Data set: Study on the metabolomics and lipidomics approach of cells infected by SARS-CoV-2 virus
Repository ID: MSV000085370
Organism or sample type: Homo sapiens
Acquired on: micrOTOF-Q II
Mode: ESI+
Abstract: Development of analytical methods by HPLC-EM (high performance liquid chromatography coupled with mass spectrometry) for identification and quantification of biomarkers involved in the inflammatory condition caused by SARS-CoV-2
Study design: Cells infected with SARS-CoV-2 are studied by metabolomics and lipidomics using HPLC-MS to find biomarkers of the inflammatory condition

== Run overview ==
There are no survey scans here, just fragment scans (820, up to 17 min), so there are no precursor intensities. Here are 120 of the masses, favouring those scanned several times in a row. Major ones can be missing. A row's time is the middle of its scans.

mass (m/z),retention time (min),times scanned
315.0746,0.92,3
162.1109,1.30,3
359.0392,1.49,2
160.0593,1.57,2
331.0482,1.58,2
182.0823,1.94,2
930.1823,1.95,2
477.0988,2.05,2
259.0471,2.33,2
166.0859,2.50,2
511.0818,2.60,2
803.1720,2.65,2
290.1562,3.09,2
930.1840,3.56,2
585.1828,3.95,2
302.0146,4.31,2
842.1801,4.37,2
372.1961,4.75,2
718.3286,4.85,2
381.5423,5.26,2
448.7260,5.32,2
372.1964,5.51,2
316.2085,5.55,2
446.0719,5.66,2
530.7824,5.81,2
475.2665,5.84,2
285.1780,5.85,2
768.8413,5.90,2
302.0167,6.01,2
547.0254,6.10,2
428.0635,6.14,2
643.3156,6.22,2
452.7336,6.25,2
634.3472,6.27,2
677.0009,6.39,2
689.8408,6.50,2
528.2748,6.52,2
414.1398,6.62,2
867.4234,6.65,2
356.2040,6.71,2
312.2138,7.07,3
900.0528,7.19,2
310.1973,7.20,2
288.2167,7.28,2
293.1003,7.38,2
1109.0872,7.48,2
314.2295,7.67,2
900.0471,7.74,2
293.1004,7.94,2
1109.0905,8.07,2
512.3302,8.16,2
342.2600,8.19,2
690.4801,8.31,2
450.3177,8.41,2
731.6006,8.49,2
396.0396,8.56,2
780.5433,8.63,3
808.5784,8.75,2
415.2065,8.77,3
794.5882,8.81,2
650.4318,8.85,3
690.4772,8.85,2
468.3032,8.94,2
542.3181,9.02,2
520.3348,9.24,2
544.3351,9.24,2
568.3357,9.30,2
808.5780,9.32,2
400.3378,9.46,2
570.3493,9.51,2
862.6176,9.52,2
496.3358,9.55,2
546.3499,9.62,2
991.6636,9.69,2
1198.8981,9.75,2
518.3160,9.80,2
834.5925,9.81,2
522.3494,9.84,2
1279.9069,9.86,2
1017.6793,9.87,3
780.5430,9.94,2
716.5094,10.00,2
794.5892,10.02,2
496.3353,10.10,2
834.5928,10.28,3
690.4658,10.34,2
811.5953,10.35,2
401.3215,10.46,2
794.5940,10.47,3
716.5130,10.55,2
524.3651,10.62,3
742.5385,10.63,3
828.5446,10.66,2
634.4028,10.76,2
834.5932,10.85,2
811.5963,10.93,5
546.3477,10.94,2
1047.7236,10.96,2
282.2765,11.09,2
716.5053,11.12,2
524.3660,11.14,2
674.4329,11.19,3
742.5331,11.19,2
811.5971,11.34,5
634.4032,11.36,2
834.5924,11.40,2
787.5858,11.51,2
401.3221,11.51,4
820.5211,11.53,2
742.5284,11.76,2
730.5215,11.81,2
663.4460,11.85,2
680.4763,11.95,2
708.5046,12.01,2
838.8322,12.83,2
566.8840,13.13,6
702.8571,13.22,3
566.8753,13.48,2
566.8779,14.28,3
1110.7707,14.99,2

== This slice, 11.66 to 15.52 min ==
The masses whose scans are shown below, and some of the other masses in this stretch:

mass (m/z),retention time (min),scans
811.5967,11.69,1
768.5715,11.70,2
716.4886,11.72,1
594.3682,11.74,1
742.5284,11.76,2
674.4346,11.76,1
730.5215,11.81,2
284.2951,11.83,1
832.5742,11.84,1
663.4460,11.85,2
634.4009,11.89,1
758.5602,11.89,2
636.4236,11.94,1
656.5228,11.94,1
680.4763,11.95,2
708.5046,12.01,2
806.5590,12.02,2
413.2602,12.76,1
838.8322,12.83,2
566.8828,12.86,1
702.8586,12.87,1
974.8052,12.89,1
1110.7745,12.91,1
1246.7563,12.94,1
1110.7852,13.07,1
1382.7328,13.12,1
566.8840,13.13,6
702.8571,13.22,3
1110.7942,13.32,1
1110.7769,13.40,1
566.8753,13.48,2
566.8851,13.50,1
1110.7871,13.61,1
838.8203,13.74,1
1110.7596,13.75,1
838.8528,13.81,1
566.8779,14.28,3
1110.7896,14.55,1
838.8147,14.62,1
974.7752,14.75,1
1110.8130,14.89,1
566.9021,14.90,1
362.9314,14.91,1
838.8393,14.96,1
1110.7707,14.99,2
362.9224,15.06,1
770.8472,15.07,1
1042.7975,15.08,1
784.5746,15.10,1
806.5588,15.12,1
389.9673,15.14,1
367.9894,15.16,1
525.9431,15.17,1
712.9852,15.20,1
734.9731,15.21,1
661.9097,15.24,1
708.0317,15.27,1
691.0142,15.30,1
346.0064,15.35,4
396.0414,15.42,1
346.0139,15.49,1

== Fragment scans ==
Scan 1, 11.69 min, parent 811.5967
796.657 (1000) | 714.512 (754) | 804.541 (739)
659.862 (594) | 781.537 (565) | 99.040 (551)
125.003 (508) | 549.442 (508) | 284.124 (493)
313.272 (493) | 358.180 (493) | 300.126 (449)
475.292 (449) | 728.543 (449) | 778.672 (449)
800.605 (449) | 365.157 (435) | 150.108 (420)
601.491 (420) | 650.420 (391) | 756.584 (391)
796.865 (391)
Tentative composition C46H85NO8P+. What was isolated is the M+1 isotope of that ion.

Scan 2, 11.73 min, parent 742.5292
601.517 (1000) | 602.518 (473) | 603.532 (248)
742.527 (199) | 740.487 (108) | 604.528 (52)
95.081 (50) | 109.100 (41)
PE 36:3, C41H76NO8P, [M+H]+; phosphatidylethanolamine by its class-specific fragments.
Annotated peaks: 109.100 C8H13+ | 601.517 C39H69O4+ | 603.532 C39H71O4+ | 604.528 C38H70NO4+ | 742.527 precursor

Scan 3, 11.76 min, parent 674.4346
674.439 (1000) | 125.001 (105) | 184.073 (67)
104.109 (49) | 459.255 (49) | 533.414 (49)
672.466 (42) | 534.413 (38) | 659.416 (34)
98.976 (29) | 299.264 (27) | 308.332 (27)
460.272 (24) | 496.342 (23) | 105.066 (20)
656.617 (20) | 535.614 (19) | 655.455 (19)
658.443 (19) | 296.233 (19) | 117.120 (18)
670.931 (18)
Tentative composition C35H65NO9P+.

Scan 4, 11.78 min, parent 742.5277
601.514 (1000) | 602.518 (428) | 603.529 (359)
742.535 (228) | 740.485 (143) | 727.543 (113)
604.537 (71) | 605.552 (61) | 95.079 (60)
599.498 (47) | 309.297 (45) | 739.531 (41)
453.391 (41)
Fragments are those of a phosphatidylethanolamine. Mass fits PE 36:3, C41H76NO8P, as [M+H]+. Sum composition; the individual chains are not resolved.
Annotated peaks: 453.391 C28H53O4+ | 599.498 C39H67O4+ | 601.514 C39H69O4+ | 603.529 C39H71O4+ | 742.535 precursor

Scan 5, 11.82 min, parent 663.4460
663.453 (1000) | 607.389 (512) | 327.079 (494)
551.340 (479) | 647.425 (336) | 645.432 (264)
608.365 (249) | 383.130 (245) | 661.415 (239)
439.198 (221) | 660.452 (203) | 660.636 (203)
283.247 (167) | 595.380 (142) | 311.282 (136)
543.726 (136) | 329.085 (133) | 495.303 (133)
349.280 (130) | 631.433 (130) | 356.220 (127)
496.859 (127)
Tentative composition C42H64O4P+. The call may need more than this one scan. Some main peaks are unassigned, so the spectrum may be mixed.

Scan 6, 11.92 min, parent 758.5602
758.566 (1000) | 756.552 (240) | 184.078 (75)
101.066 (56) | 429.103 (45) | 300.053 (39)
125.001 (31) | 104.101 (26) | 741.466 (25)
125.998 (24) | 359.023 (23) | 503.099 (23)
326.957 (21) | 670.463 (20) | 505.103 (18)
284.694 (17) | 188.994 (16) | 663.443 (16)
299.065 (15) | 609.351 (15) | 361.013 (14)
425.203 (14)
Tentative composition C42H81NO8P+.

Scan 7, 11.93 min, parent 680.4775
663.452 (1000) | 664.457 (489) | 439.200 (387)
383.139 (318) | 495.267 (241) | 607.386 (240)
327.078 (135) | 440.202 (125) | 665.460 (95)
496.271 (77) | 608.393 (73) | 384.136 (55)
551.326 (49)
Likely Tris(2,4-di-tert-butylphenyl)phosphate, CC(C)(C)c1ccc(OP(=O)(Oc2ccc(C(C)(C)C)cc2C(C)(C)C)Oc2ccc(C(C)(C)C)cc2C(C)(C)C)c(C(C)(C)C)c1 (C42H63O4P, [M+NH4]+). (p = 0.82). Class: Organic phosphoric acids and derivatives.
Possible structures for C42H63O4P [M+NH4]+ (probability): 0.82 Tris(2,4-di-tert-butylphenyl)phosphate, CC(C)(C)c1ccc(OP(=O)(Oc2ccc(C(C)(C)C)cc2C(C)(C)C)Oc2ccc(C(C)(C)C)cc2C(C)(C)C)c(C(C)(C)C)c1 | 0.18 not listed
Annotated peaks: 383.139 C22H24O4P+ | 439.200 C26H32O4P+ | 551.326 C34H48O4P+ | 607.386 C38H56O4P+ (C4H11N lost) | 663.452 C42H64O4P+ (NH3 lost)

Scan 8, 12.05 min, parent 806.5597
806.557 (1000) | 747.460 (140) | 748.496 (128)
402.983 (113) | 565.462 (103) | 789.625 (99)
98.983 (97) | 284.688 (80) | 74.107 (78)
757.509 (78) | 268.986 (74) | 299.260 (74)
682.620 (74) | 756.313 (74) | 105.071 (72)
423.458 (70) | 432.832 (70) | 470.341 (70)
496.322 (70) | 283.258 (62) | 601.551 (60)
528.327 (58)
Tentative composition C44H82NNaO8P+.

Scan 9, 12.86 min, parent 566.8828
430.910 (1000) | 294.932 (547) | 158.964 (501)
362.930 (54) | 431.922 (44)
Reads as inorganic or metal-containing ion. (p = 0.80)

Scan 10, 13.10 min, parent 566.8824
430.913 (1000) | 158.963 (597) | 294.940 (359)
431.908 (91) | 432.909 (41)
Reads as inorganic or metal-containing ion. (p = 0.80)

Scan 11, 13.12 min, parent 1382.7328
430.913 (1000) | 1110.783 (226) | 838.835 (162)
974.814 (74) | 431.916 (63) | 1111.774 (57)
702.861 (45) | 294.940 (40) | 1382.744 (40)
Reads as salt cluster ion. (p = 0.51)

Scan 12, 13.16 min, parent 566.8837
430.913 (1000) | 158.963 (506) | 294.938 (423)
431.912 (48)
Reads as inorganic or metal-containing ion. (p = 0.80)

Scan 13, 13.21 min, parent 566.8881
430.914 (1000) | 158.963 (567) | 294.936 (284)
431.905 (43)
Reads as salt cluster ion. (p = 0.80)

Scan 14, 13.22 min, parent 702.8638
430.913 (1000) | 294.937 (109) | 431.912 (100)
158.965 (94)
Reads as salt cluster ion. (p = 0.60)

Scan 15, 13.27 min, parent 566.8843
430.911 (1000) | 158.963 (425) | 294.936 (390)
Reads as salt cluster ion. (p = 0.80)

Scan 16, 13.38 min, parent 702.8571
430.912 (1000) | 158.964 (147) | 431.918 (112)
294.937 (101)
Probably not a sample metabolite as such: salt cluster ion, C10H10O20Na11+. (p = 0.60)

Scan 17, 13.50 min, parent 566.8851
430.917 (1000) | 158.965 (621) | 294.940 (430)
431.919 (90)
Reads as salt cluster ion. (p = 0.80)

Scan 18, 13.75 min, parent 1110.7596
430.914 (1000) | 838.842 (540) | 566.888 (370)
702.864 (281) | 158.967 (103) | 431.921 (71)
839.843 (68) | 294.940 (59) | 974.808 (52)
Probably not a sample metabolite as such: salt cluster ion, C13H15N2O33Na15K+. (p = 0.58)

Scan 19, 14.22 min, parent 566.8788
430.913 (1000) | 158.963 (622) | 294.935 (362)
Reads as inorganic or metal-containing ion. (p = 0.80)

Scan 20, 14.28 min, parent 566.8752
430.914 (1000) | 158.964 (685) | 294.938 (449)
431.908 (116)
Reads as inorganic or metal-containing ion. (p = 0.80)

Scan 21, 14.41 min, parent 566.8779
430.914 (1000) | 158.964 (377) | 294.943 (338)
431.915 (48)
Reads as inorganic or metal-containing ion. (p = 0.80)

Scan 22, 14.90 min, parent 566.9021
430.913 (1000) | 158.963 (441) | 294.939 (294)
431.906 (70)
Reads as inorganic or metal-containing ion. (p = 0.80)

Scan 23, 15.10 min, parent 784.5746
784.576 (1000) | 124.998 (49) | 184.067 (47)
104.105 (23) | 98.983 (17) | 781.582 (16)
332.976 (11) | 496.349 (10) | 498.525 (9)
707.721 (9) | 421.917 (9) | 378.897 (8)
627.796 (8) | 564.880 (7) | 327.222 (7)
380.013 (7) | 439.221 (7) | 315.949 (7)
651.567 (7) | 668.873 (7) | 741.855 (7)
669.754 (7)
Tentative composition C44H83NO8P+.

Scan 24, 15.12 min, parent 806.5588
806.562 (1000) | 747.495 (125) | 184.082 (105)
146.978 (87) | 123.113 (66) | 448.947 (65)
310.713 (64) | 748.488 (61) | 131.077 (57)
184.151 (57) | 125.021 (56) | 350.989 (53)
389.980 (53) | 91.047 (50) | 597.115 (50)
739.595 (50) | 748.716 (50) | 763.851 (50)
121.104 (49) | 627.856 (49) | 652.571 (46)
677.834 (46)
Tentative composition C44H82NNaO8P+.

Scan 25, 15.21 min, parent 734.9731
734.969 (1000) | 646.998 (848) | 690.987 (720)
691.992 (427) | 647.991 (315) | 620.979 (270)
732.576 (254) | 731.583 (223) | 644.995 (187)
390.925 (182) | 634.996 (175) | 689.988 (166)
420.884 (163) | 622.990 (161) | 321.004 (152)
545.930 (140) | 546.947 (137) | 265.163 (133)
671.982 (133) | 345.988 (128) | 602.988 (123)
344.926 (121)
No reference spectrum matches. No confident formula. Precursor loses CO2 to 690.987.

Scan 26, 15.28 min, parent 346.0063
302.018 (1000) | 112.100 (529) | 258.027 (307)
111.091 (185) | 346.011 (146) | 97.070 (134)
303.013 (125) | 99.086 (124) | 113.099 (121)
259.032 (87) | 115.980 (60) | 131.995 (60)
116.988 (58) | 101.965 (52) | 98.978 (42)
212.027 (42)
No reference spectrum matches. No confident formula. Precursor loses CO2 to 302.018. By mass alone: 111.091 C6H11N2+.

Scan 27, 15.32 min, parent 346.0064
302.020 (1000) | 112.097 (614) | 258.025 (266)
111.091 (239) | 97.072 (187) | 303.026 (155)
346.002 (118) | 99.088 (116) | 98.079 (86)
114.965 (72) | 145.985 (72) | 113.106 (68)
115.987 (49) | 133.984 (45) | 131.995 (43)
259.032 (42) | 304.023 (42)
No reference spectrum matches. No confident formula. By mass alone: 113.106 C6H13N2+, 111.091 C6H11N2+.

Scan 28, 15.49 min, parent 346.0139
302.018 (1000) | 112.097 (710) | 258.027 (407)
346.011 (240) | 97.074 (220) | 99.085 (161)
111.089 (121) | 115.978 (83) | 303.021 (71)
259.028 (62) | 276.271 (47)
Tentative composition C14H8ClF2N3NaO2+. Some main peaks are unassigned, so the spectrum may be mixed.

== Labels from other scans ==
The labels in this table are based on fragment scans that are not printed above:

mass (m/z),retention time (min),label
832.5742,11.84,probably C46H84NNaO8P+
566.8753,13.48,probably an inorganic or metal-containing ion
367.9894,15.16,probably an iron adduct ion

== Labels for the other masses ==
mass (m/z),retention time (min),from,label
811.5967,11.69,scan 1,perhaps an isotope peak of C46H85NO8P+
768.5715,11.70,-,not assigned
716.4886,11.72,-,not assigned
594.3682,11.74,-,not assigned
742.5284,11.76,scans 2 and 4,"PE 36:3, C41H76NO8P [M+H]+"
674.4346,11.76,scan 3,tentatively C35H65NO9P+
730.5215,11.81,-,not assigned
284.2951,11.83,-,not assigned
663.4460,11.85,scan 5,tentatively C42H64O4P+ (the spectrum may be mixed)
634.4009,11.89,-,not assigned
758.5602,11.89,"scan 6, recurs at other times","tentatively C42H81NO8P+ (perhaps background, or a peak's tail)"
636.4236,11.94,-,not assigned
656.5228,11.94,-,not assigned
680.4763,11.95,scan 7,"likely Tris(2,4-di-tert-butylphenyl)phosphate, C42H63O4P [M+NH4]+, usually a lab contaminant"
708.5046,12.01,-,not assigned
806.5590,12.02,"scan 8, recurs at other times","tentatively C44H82NNaO8P+ (perhaps background, or a peak's tail)"
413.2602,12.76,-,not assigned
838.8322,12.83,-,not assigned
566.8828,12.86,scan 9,probably an inorganic or metal-containing ion
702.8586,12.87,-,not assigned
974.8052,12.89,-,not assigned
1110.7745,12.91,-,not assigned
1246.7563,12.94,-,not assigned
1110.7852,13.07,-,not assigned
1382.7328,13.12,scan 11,probably a salt cluster ion
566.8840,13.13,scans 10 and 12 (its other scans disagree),probably an inorganic or metal-containing ion
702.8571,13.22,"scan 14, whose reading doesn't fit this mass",not assigned
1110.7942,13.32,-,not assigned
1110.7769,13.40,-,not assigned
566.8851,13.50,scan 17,probably a salt cluster ion
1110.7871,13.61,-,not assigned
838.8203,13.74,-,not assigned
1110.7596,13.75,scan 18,probably a salt cluster ion
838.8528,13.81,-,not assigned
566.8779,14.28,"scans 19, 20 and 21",probably an inorganic or metal-containing ion
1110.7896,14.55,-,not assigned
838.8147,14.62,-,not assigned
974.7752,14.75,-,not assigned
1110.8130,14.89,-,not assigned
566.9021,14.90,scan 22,probably an inorganic or metal-containing ion
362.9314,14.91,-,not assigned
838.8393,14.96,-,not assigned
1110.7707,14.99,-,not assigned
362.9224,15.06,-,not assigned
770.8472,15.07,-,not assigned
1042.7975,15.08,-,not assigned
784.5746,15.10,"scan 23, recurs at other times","tentatively C44H83NO8P+ (perhaps background, or a peak's tail)"
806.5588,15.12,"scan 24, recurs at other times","tentatively C44H82NNaO8P+ (perhaps background, or a peak's tail)"
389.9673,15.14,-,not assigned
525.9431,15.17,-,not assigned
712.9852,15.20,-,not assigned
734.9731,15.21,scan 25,not assigned
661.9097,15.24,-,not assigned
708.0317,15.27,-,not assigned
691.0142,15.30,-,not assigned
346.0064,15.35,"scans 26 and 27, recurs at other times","not assigned (perhaps background, or a peak's tail)"
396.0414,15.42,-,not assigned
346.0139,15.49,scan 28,tentatively C14H8ClF2N3NaO2+ (the spectrum may be mixed)